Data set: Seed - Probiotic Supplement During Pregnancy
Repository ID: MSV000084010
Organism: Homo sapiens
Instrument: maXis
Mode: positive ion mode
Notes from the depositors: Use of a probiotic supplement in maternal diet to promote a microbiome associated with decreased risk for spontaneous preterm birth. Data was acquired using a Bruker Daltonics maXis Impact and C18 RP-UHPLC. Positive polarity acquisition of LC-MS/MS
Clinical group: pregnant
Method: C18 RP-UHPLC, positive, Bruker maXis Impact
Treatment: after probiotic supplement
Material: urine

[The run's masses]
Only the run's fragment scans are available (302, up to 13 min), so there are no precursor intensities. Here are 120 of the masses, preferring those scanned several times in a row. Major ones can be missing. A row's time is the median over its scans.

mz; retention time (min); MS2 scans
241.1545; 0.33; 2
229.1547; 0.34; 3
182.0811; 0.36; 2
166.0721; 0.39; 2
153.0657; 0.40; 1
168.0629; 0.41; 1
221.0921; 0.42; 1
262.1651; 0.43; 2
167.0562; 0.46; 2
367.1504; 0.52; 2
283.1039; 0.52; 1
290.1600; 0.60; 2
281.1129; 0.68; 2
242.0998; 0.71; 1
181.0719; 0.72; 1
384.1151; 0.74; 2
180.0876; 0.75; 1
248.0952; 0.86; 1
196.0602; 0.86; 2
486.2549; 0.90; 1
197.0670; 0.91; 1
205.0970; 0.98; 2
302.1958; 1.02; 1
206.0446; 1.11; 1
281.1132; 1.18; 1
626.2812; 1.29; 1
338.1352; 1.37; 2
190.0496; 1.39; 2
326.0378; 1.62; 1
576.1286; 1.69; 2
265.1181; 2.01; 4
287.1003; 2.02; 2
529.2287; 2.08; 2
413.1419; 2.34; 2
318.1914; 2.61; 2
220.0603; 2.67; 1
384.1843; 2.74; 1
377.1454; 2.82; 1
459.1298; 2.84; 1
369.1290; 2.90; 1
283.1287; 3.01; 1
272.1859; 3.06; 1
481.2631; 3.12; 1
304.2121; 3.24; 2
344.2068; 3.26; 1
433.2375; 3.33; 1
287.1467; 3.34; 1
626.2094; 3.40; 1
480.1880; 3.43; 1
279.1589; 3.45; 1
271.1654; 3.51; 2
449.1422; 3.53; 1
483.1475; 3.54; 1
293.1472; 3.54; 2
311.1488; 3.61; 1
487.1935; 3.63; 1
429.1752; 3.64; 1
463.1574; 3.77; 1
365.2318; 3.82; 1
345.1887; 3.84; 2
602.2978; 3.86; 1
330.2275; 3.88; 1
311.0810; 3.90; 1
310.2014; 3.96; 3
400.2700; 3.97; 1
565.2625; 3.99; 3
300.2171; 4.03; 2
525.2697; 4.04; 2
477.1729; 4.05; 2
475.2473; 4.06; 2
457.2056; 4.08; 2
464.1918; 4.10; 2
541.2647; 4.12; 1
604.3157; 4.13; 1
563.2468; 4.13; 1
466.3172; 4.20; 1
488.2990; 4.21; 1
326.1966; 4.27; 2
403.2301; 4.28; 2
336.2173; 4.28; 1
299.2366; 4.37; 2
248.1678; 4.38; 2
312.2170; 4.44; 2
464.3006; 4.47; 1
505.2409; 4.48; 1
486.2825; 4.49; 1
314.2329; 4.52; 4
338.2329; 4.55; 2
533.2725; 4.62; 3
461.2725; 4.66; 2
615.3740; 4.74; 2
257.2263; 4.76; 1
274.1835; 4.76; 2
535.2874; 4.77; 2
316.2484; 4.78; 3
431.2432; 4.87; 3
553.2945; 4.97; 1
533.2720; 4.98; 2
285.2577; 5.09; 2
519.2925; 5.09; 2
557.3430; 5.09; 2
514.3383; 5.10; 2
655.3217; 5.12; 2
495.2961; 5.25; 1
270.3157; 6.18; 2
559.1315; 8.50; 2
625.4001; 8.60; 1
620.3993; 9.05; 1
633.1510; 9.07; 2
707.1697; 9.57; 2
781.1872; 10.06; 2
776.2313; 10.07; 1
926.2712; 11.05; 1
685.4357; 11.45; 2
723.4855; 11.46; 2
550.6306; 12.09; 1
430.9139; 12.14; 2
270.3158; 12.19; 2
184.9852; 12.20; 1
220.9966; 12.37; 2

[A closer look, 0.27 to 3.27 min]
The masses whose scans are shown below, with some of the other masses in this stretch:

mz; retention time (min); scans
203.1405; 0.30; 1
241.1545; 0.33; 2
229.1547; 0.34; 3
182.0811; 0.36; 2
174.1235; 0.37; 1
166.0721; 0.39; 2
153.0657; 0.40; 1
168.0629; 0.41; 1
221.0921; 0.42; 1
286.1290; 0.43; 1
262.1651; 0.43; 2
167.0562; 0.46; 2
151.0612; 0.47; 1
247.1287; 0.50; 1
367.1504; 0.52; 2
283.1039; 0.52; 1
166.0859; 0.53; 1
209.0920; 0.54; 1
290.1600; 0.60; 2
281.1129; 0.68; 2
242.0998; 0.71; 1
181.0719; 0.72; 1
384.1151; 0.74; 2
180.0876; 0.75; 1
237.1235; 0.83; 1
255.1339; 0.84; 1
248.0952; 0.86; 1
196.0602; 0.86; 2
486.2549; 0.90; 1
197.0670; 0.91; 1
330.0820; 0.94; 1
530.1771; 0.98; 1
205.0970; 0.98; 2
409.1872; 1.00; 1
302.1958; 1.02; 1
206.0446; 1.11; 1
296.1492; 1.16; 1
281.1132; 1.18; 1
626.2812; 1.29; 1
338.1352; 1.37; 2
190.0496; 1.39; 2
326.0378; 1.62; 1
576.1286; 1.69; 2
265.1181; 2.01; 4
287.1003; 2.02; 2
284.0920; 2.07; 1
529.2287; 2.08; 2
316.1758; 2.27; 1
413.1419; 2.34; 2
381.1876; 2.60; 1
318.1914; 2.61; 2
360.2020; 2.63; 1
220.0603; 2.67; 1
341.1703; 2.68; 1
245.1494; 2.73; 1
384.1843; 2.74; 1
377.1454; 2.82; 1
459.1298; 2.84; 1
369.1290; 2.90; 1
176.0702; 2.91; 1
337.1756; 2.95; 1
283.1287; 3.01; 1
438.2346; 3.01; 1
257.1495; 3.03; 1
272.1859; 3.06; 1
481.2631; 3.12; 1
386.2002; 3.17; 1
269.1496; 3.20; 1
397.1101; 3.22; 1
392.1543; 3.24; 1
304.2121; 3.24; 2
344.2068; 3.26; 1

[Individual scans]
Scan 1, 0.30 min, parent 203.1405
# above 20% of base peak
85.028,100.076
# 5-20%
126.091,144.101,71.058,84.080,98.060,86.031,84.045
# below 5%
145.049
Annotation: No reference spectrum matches. No confident formula. By mass alone: 126.091 C7H12NO+, 100.076 C5H10NO+, 98.060 C5H8NO+, 85.028 C4H5O2+, 84.045 C4H6NO+.

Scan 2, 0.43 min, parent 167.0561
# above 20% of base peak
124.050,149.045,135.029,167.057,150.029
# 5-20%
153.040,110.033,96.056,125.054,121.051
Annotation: Ion C6H7N4O2+, likely [M+H]+ of C6H6N4O2; structure open.
Peak assignments:
  96.056: C4H6N3+ (loss of C2HNO2)
  121.051: C5H5N4+ (loss of CH2O2)
  124.050: C5H6N3O+ (loss of HNCO)
  135.029: C5H3N4O+ (loss of CH4O)
  149.045: C6H5N4O+ (loss of H2O)
  150.029: C6H4N3O2+ (loss of NH3)
  153.040: C5H5N4O2+ (loss of CH2)
  167.057: C6H7N4O2+ precursor
Possible structures for C6H6N4O2 [M+H]+ (probability):
  7-methylxanthine, Cn1cnc2nc(O)nc(O)c21, p=0.12
  Cn1c(O)nc(O)c2ncnc1-2 (in silico), p=0.05
  none of these, p=0.83

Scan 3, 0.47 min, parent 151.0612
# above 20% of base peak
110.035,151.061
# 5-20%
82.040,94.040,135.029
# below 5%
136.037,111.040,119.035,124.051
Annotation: The ion is C6H7N4O+.
Peak assignments:
  82.040: C3H4N3+ (loss of C3H3NO)
  94.040: C4H4N3+ (loss of C2H3NO)
  110.035: C4H4N3O+ (loss of C2H3N)
  135.029: C5H3N4O+ (loss of CH4)
  151.061: C6H7N4O+ precursor

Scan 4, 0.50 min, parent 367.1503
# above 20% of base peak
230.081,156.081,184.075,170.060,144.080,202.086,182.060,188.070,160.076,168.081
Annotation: Tentative: 1-beta-D-Glucopyranosyl-L-tryptophan (C17H22N2O7, [M+H]+), C1(CO)OC(n2cc(CC(N)C(=O)O)c3ccccc32)C(O)C(O)C1O, or a close isomer.
Peak assignments:
  144.080: C10H10N+
  156.081: C11H10N+
  160.076: C10H10NO+
  168.081: C12H10N+
  170.060: C11H8NO+
  182.060: C12H8NO+
  184.075: C12H10NO+
  188.070: C11H10NO2+
  202.086: C12H12NO2+
  230.081: C13H12NO3+

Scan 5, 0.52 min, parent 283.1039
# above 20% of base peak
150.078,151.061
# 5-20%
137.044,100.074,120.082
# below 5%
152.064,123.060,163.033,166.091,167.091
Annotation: Ion C11H15N4O5+, likely [M+H]+ of C11H14N4O5; structure open.
Peak assignments:
  137.044: C4H9O5+
  150.078: C8H10N2O+•
  151.061: C6H7N4O+
Possible structures for C11H14N4O5 [M+H]+ (probability):
  1-Methylinosine, Cn1cnc2c(ncn2C2OC(CO)C(O)C2O)c1=O, p=0.06
  6-O-methylinosine, COc1ncnc2c1ncn2C1OC(CO)C(O)C1O, p=0.05
  none of these, p=0.89

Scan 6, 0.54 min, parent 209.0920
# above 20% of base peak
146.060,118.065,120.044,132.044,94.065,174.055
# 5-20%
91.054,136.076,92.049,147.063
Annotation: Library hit: Kynurenine; C10H12N2O3; [M+H]+; Nc1ccccc1C(=O)CC(N)C(=O)O.
Peak assignments:
  91.054: C7H7+
  92.049: C6H6N+ (piece *c1ccccc1N)
  94.065: C6H8N+ (piece *c1ccccc1N)
  118.065: C8H8N+ (loss of C2H5NO3)
  120.044: C7H6NO+ (piece *C(=O)c1ccccc1N)
  132.044: C8H6NO+ (loss of C2H7NO2)
  136.076: C8H10NO+ (piece *CC(=O)c1ccccc1N)
  146.060: C9H8NO+ (loss of CH5NO2)
  174.055: C10H8NO2+ (loss of H2O + NH3)

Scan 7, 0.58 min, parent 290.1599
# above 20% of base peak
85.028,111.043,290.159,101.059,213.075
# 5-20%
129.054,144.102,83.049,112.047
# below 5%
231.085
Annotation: CAR 6:1;O2, C13H23NO6, [M+H]+ (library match).
Peak assignments:
  83.049: C5H7O+
  85.028: C4H5O2+
  101.059: C5H9O2+
  111.043: C6H7O2+
  129.054: C6H9O3+
  144.102: C7H14NO2+
  213.075: C10H13O5+
  231.085: C10H15O6+ (loss of C3H9N)
  290.159: C13H24NO6+ precursor

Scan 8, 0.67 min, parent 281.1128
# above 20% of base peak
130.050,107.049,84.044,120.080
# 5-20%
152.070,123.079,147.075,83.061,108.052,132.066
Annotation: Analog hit: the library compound | NC(=O)CCC(NC(=O)CCc1ccccc1)C(=O)O | [M+H]+ | delta +1.9793 | +O -CH2. 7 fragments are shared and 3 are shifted. That gives C13H16N2O5 ([M+H]+). The formula is firmer than the structure.
Peak assignments:
  83.061: C4H7N2+
  84.044: C4H6NO+
  107.049: C7H7O+
  130.050: C5H8NO3+
  152.070: C8H10NO2+

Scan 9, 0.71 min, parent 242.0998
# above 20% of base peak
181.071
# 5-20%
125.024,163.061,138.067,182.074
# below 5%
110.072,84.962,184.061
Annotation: [M+Na]+ of C9H17NO5, probably pantothenic acid, CC(C)(CO)C(O)C(=O)NCCC(=O)O. This ion alone may not settle the call.
Peak assignments:
  125.024: C6H5O3+
  138.067: C8H10O2+•
  163.061: C6H11O5+ (loss of C3H6NNa)

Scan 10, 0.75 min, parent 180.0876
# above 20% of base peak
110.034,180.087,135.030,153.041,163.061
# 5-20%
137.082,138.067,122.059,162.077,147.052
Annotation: Ion C7H10N5O+, likely [M+H]+ of C7H9N5O; structure open.
Peak assignments:
  110.034: C4H4N3O+ (loss of C3H6N2)
  135.030: C5H3N4O+ (loss of C2H7N)
  137.082: C6H9N4+ (loss of HNCO)
  162.077: C7H8N5+ (loss of H2O)
  163.061: C7H7N4O+ (loss of NH3)
  180.087: C7H10N5O+ precursor
Possible structures for C7H9N5O [M+H]+ (probability):
  CN(C)c1nc2nc[nH]c2c(=O)[nH]1, p=0.32
  none of these, p=0.68

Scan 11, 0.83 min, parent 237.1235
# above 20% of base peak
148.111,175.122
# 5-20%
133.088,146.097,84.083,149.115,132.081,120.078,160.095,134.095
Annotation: Ion C12H17N2O3+, likely [M+H]+ of C12H16N2O3; structure open. This scan alone may not settle the call.
Peak assignments:
  132.081: C9H10N+
  148.111: C10H14N+ (loss of C2H3NO3)
  175.122: C11H15N2+ (loss of CH2O3)

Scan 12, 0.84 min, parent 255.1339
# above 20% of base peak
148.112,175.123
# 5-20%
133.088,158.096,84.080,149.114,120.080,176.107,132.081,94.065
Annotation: Ion C12H19N2O4+, likely [M+H]+ of C12H18N2O4; structure open.
Peak assignments:
  84.080: C5H10N+
  94.065: C6H8N+
  120.080: C8H10N+
  132.081: C9H10N+
  133.088: C9H11N+•
  148.112: C10H14N+
  158.096: C11H12N+
  175.123: C11H15N2+ (loss of CH4O4)
  176.107: C11H14NO+ (loss of CH5NO3)

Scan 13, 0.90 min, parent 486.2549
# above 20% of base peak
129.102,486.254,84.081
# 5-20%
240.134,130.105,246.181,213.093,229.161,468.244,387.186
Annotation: The ion is C21H36N5O8+.
Peak assignments:
  84.081: C5H10N+
  129.102: C6H13N2O+
  240.134: C11H18N3O3+
  246.181: C11H24N3O3+
  387.186: C16H27N4O7+ (loss of C5H9NO)
  468.244: C21H34N5O7+ (loss of H2O)
  486.254: C21H36N5O8+ precursor

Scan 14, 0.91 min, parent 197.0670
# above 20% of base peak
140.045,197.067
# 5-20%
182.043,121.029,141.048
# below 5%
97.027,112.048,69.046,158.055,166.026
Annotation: Ion C7H9N4O3+, likely [M+H]+ of C7H8N4O3; structure open.
Peak assignments:
  140.045: C5H6N3O2+ (loss of C2H3NO)
  182.043: C6H6N4O3+•
  197.067: C7H9N4O3+ precursor
Possible structures for C7H8N4O3 [M+H]+ (probability):
  1,7-dimethyluric acid, Cn1c(=O)[nH]c2[nH]c(=O)n(C)c2c1=O, p=0.45
  COc1nc2[nH]c(O)nc2c(=O)n1C (in silico), p=0.05
  1,9-dimethyluric acid, Cn1c(=O)[nH]c2c([nH]c(=O)n2C)c1=O, p=0.04
  none of these, p=0.46

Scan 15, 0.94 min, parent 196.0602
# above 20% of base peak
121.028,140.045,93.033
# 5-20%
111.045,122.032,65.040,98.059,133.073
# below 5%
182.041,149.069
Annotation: The ion is C9H10NO4+. This scan alone may not settle the call.
Peak assignments:
  93.033: C6H5O+
  98.059: C5H8NO+ (loss of C4H2O3)
  111.045: C6H7O2+ (loss of C3H3NO2)
  121.028: C7H5O2+ (loss of C2H5NO2)

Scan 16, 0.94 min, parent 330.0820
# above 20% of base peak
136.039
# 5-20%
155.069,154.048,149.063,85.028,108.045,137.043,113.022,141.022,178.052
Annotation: Ion C13H16NO9+, likely [M+H]+ of C13H15NO9; structure open.
Peak assignments:
  85.028: C4H5O2+
  108.045: C6H6NO+
  136.039: C7H6NO2+
  155.069: C8H11O3+

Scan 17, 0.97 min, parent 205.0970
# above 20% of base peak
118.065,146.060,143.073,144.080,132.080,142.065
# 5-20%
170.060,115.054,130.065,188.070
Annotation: [M+H]+ of Tryptophan (C11H12N2O2); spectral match. NC(Cc1c[nH]c2ccccc12)C(=O)O.
Peak assignments:
  115.054: C9H7+ (loss of C2H6N2O2)
  118.065: C8H8N+ (piece *c1c[nH]c2ccccc12)
  130.065: C9H8N+ indolylmethyl (quinolinium)
  132.080: C9H10N+ (piece *Cc1c[nH]c2ccccc12)
  142.065: C10H8N+ (loss of CH5NO2)
  143.073: C10H9N+•
  144.080: C10H10N+ (loss of CH3NO2)
  146.060: C9H8NO+ (loss of C2H5NO)
  170.060: C11H8NO+ (loss of H2O + NH3)
  188.070: C11H10NO2+ (loss of NH3)

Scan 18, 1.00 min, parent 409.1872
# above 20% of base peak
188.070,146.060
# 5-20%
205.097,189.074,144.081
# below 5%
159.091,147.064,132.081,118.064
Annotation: Elutes with scan 17, and together they fit one molecule, C11H12N2O2, as [M+H]+ there and [2M+H]+ here. That would make the ion C22H25N4O4+.
Peak assignments:
  144.081: C10H10N+
  146.060: C9H8NO+
  159.091: C10H11N2+
  188.070: C11H10NO2+
  205.097: C11H13N2O2+

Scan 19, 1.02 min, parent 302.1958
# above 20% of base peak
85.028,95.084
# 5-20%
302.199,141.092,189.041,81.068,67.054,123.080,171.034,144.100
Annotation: Fragments are those of a acylcarnitine. Mass fits CAR 8:1;O, C15H27NO5, as [M+H]+. Only the carbons, unsaturation and extra oxygens of the chain are known.
Peak assignments:
  67.054: C5H7+
  85.028: C4H5O2+
  95.084: C7H11+
  123.080: C8H11O+
  302.199: C15H28NO5+ precursor

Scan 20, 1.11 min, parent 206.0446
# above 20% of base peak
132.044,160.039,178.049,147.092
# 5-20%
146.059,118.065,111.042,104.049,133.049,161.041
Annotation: Formula C10H7NO4, ion [M+H]+. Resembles xanthurenic acid (Oc1cccc2c(O)cc(C(=O)O)nc12) but not peak for peak; possibly an isomer.
Peak assignments:
  104.049: C7H6N+
  132.044: C8H6NO+ (loss of C2H2O3)
  160.039: C9H6NO2+ (loss of CH2O2)
  178.049: C9H8NO3+ (loss of CO)

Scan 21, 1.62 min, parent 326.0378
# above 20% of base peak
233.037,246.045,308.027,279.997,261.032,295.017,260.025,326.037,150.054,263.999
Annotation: [M+H]+ of C11H11N5O3S2, probably Urothion, CSc1c(C(O)CO)sc2nc3nc(N)[nH]c(=O)c3nc12.
Peak assignments:
  150.054: C8H8NO2+
  246.045: C10H8N5OS+ (loss of CH4O2S)
  261.032: C10H7N5O2S+•
  295.017: C10H9N5O2S2+•
  308.027: C11H10N5O2S2+ (loss of H2O)
  326.037: C11H12N5O3S2+ precursor
Possible structures for C11H11N5O3S2 [M+H]+ (probability):
  Urothion, CSc1c(C(O)CO)sc2nc3nc(N)[nH]c(=O)c3nc12, p=0.78
  none of these, p=0.22

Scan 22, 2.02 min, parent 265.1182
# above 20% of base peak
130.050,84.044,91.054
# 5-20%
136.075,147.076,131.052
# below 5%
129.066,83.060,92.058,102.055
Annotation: [M+H]+ of Phenylacetylglutamine (C13H16N2O4); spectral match. NC(=O)CCC(NC(=O)Cc1ccccc1)C(=O)O.
Peak assignments:
  83.060: C4H7N2+
  84.044: C4H6NO+
  91.054: C7H7+ benzyl/tropylium
  102.055: C4H8NO2+
  129.066: C5H9N2O2+
  130.050: C5H8NO3+ (piece *C(CCC(N)=O)C(=O)O)
  136.075: C8H10NO+ (piece *NC(=O)Cc1ccccc1)
  147.076: C5H11N2O3+ (piece *NC(CCC(N)=O)C(=O)O)

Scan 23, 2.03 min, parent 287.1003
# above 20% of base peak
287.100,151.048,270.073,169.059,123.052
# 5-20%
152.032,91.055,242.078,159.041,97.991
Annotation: Elutes with scan 22, and the two masses fit one molecule, C13H16N2O4, as [M+H]+ there and [M+Na]+ here. C13H16N2O4, seen as [M+Na]+; assigned to Phenylacetylglutamine, NC(=O)CCC(NC(=O)Cc1ccccc1)C(=O)O.
Peak assignments:
  91.055: C7H7+ benzyl/tropylium
  123.052: C4H8N2NaO+
  151.048: C5H8N2NaO2+
  152.032: C5H7NNaO3+
  169.059: C5H10N2NaO3+
  242.078: C12H13NNaO3+ (loss of CH3NO)
  270.073: C13H13NNaO4+ (loss of NH3)
  287.100: C13H16N2NaO4+ precursor
Possible structures for C13H16N2O4 [M+Na]+ (probability):
  Phenylacetylglutamine, NC(=O)CCC(NC(=O)Cc1ccccc1)C(=O)O, p=0.95
  none of these, p=0.05

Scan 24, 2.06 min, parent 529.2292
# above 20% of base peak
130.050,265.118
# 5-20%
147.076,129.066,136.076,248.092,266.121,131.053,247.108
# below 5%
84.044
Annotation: Elutes with scan 22, and together they fit one molecule, C13H16N2O4, as [M+H]+ there and [2M+H]+ here. The ion is then C26H33N4O8+.
Peak assignments:
  84.044: C4H6NO+
  129.066: C5H9N2O2+
  130.050: C5H8NO3+
  136.076: C8H10NO+
  147.076: C5H11N2O3+
  247.108: C13H15N2O3+
  248.092: C13H14NO4+
  265.118: C13H17N2O4+

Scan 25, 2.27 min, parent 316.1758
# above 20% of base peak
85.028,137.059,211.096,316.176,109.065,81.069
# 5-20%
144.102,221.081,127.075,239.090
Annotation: Fragments are those of a acylcarnitine. Mass fits CAR 8:2;O2, C15H25NO6, as [M+H]+.
Peak assignments:
  81.069: C6H9+
  85.028: C4H5O2+
  109.065: C7H9O+
  127.075: C7H11O2+
  137.059: C8H9O2+
  144.102: C7H14NO2+
  211.096: C11H15O4+
  221.081: C12H13O4+
  239.090: C12H15O5+
  316.176: C15H26NO6+ precursor

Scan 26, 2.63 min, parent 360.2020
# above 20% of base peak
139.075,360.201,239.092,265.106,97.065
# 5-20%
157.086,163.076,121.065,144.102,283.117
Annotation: The ion is C17H30NO7+.
Peak assignments:
  97.065: C6H9O+
  121.065: C8H9O+
  139.075: C8H11O2+
  144.102: C7H14NO2+
  157.086: C8H13O3+
  163.076: C10H11O2+
  265.106: C14H17O5+
  283.117: C14H19O6+
  360.201: C17H30NO7+ precursor

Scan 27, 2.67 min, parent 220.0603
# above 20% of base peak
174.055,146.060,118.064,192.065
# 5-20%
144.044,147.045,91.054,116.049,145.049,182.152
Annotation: Ion C11H10NO4+, likely [M+H]+ of C11H9NO4; structure open.
Peak assignments:
  91.054: C7H7+
  116.049: C8H6N+
  118.064: C8H8N+
  144.044: C9H6NO+ (loss of C2H4O3)
  146.060: C9H8NO+ (loss of C2H2O3)
  174.055: C10H8NO2+ (loss of CH2O2)
  192.065: C10H10NO3+ (loss of CO)
Possible structures for C11H9NO4 [M+H]+ (probability):
  4-hydroxy-8-methoxyquinoline-2-carboxylic acid, COc1cccc2c(O)cc(C(=O)O)nc12, p=0.40
  2-(8-hydroxy-4-oxo-1H-quinolin-2-yl)acetic acid, O=C(O)Cc1cc(=O)c2cccc(O)c2[nH]1, p=0.04
  none of these, p=0.56

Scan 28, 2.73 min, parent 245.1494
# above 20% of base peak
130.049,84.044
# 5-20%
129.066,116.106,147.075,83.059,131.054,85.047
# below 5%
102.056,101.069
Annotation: [M+H]+ of C11H20N2O4; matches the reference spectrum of CCCCCC(=O)NC(CCC(N)=O)C(=O)O.
Peak assignments:
  84.044: C4H6NO+
  102.056: C4H8NO2+
  116.106: C6H14NO+ (piece *NC(=O)CCCCC)
  129.066: C5H9N2O2+
  130.049: C5H8NO3+ (piece *C(CCC(N)=O)C(=O)O)

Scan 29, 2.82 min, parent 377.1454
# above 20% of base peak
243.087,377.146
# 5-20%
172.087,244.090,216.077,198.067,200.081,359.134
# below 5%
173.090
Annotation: Level 2: Riboflavin | C17H20N4O6 | [M+H]+ | Cc1cc2nc3c(=O)[nH]c(=O)nc-3n(CC(O)C(O)C(O)CO)c2cc1C.
Peak assignments:
  172.087: C10H10N3+
  200.081: C11H10N3O+
  243.087: C12H11N4O2+ (piece *n1c2nc(=O)[nH]c(=O)c-2nc2cc(C)c(C)cc21)
  359.134: C17H19N4O5+ (loss of H2O)
  377.146: C17H21N4O6+ precursor

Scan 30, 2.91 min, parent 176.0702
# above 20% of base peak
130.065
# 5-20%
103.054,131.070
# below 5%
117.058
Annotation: Ion C10H10NO2+, likely [M+H]+ of C10H9NO2; structure open.
Peak assignments:
  103.054: C8H7+ (loss of C2H3NO2)
  130.065: C9H8N+ (loss of CH2O2)
Possible structures for C10H9NO2 [M+H]+ (probability):
  Indole-3-acetic acid, O=C(O)Cc1c[nH]c2ccccc12, p=0.50
  none of these, p=0.50

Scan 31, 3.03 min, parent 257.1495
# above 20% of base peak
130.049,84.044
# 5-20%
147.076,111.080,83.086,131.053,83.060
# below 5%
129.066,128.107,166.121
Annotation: Ion C12H21N2O4+, likely [M+H]+ of C12H20N2O4; structure open.
Peak assignments:
  83.060: C4H7N2+
  83.086: C6H11+
  84.044: C4H6NO+
  111.080: C7H11O+
  129.066: C5H9N2O2+
  130.049: C5H8NO3+
  147.076: C5H11N2O3+
Possible structures for C12H20N2O4 [M+H]+ (probability):
  N(2)-[(2E)-3-methylhex-2-enoyl]-glutamine, CCCC(C)=CC(=O)NC(CCC(N)=O)C(=O)O, p=0.17
  5-amino-2-(hept-2-enoylamino)-5-oxopentanoic acid, CCCCC=CC(=O)NC(CCC(N)=O)C(=O)O (in silico), p=0.06
  none of these, p=0.77

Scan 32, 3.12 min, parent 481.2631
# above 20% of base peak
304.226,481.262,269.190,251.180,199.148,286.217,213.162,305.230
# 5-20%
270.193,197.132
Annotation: Tentative composition C20H42NaO11+. This ion alone may not settle the call.

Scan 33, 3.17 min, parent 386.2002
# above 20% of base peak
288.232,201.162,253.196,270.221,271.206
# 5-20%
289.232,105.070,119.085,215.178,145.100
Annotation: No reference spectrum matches. No confident formula. By mass alone: 145.100 C11H13+, 119.085 C9H11+, 105.070 C8H9+.

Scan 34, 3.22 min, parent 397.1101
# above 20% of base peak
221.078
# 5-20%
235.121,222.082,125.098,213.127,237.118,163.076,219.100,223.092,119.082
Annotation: Ion C16H22NaO10+, likely [M+Na]+ of C16H22O10; structure open.
Peak assignments:
  163.076: C10H11O2+
  221.078: C10H14NaO4+

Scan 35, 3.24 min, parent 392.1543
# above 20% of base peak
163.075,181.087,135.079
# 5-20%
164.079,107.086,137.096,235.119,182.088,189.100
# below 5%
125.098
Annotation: Comes out with scan 34, and the two masses fit one molecule, C16H22O10, as [M+Na]+ there and [M+NH4]+ here. That would make the ion C16H26NO10+.
Peak assignments:
  107.086: C8H11+
  135.079: C9H11O+
  137.096: C9H13O+
  163.075: C10H11O2+

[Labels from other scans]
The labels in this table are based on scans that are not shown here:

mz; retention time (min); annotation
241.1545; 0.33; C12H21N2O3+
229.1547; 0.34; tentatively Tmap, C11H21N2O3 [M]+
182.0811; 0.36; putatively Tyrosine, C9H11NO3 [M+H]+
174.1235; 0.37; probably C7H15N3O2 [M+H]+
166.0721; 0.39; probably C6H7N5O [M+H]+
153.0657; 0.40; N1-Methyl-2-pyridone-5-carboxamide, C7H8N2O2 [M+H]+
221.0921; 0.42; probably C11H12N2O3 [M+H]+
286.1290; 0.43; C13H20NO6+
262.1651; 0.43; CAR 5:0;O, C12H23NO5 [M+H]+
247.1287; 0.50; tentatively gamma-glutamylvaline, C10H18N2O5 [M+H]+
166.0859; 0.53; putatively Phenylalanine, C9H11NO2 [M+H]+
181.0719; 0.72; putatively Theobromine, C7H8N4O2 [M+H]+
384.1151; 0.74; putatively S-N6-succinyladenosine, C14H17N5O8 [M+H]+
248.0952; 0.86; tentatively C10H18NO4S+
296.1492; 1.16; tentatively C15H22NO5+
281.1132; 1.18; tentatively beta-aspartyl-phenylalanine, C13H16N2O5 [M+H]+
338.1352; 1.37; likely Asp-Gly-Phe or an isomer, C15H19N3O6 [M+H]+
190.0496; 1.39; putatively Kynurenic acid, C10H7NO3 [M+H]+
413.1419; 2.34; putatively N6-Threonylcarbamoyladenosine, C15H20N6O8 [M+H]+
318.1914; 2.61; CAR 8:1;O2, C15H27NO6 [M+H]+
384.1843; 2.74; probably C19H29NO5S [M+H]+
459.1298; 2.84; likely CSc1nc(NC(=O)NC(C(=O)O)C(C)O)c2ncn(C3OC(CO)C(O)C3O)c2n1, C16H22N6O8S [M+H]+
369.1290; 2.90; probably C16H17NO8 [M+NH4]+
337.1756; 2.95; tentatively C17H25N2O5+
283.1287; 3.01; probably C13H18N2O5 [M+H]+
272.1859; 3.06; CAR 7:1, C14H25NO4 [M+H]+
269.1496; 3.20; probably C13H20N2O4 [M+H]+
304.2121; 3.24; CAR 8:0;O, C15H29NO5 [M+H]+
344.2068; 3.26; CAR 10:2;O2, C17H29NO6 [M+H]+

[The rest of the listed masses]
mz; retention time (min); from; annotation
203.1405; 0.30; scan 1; unknown
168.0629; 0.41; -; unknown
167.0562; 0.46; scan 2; probably C6H6N4O2 [M+H]+
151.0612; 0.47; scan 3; C6H7N4O+
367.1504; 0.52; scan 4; tentatively 1-beta-D-Glucopyranosyl-L-tryptophan or an isomer, C17H22N2O7 [M+H]+
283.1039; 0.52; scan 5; probably C11H14N4O5 [M+H]+
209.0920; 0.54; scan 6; putatively Kynurenine, C10H12N2O3 [M+H]+
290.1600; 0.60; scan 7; putatively CAR 6:1;O2, C13H23NO6 [M+H]+
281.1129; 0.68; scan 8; probably C13H16N2O5 [M+H]+
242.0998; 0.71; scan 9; likely pantothenic acid, C9H17NO5 [M+Na]+
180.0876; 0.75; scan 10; probably C7H9N5O [M+H]+
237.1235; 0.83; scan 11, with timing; probably [M+H-H2O]+ of the molecule that gives 255.1339 (C12H18N2O4)
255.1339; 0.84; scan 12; probably C12H18N2O4 [M+H]+
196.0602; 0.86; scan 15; probably C9H10NO4+
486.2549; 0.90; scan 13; C21H36N5O8+
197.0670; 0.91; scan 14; probably C7H8N4O3 [M+H]+
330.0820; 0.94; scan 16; probably C13H15NO9 [M+H]+
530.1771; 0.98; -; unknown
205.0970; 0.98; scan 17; putatively Tryptophan, C11H12N2O2 [M+H]+
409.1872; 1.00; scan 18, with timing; probably [2M+H]+ of the molecule that gives 205.0970 (putatively Tryptophan)
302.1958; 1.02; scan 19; CAR 8:1;O, C15H27NO5 [M+H]+
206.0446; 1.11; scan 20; tentatively xanthurenic acid or an isomer, C10H7NO4 [M+H]+
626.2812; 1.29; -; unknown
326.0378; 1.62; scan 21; likely Urothion, C11H11N5O3S2 [M+H]+
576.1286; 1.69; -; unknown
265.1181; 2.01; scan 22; putatively Phenylacetylglutamine, C13H16N2O4 [M+H]+
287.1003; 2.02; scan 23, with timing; probably [M+Na]+ of the molecule that gives 265.1181 (putatively Phenylacetylglutamine)
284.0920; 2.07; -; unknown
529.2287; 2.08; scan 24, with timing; probably [2M+H]+ of the molecule that gives 265.1181 (putatively Phenylacetylglutamine)
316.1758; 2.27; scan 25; CAR 8:2;O2, C15H25NO6 [M+H]+
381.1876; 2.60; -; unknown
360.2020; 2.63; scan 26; C17H30NO7+
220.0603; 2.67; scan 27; probably C11H9NO4 [M+H]+
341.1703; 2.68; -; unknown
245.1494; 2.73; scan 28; putatively CCCCCC(=O)NC(CCC(N)=O)C(=O)O, C11H20N2O4 [M+H]+
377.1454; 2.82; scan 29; putatively Riboflavin, C17H20N4O6 [M+H]+
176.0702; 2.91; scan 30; probably C10H9NO2 [M+H]+
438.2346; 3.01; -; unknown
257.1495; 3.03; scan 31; probably C12H20N2O4 [M+H]+
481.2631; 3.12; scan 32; tentatively C20H42NaO11+
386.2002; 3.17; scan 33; unknown
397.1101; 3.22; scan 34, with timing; probably [M+Na]+ of the molecule that gives 392.1543 (C16H22O10)
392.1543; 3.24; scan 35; probably C16H22O10 [M+NH4]+

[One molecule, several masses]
- At 0.84 min, 2 masses probably come from one molecule, C12H18N2O4: 255.1339 [M+H]+ and 237.1235 [M+H-H2O]+.
- At 0.98 min, 2 masses probably come from one molecule, putatively Tryptophan (C11H12N2O2): 205.0970 [M+H]+ and 409.1872 [2M+H]+.
- At 2.01 min, 3 masses probably come from one molecule, putatively Phenylacetylglutamine (C13H16N2O4): 265.1181 [M+H]+, 287.1003 [M+Na]+ and 529.2287 [2M+H]+.
- At 3.24 min, 2 masses probably come from one molecule, C16H22O10: 392.1543 [M+NH4]+ and 397.1101 [M+Na]+.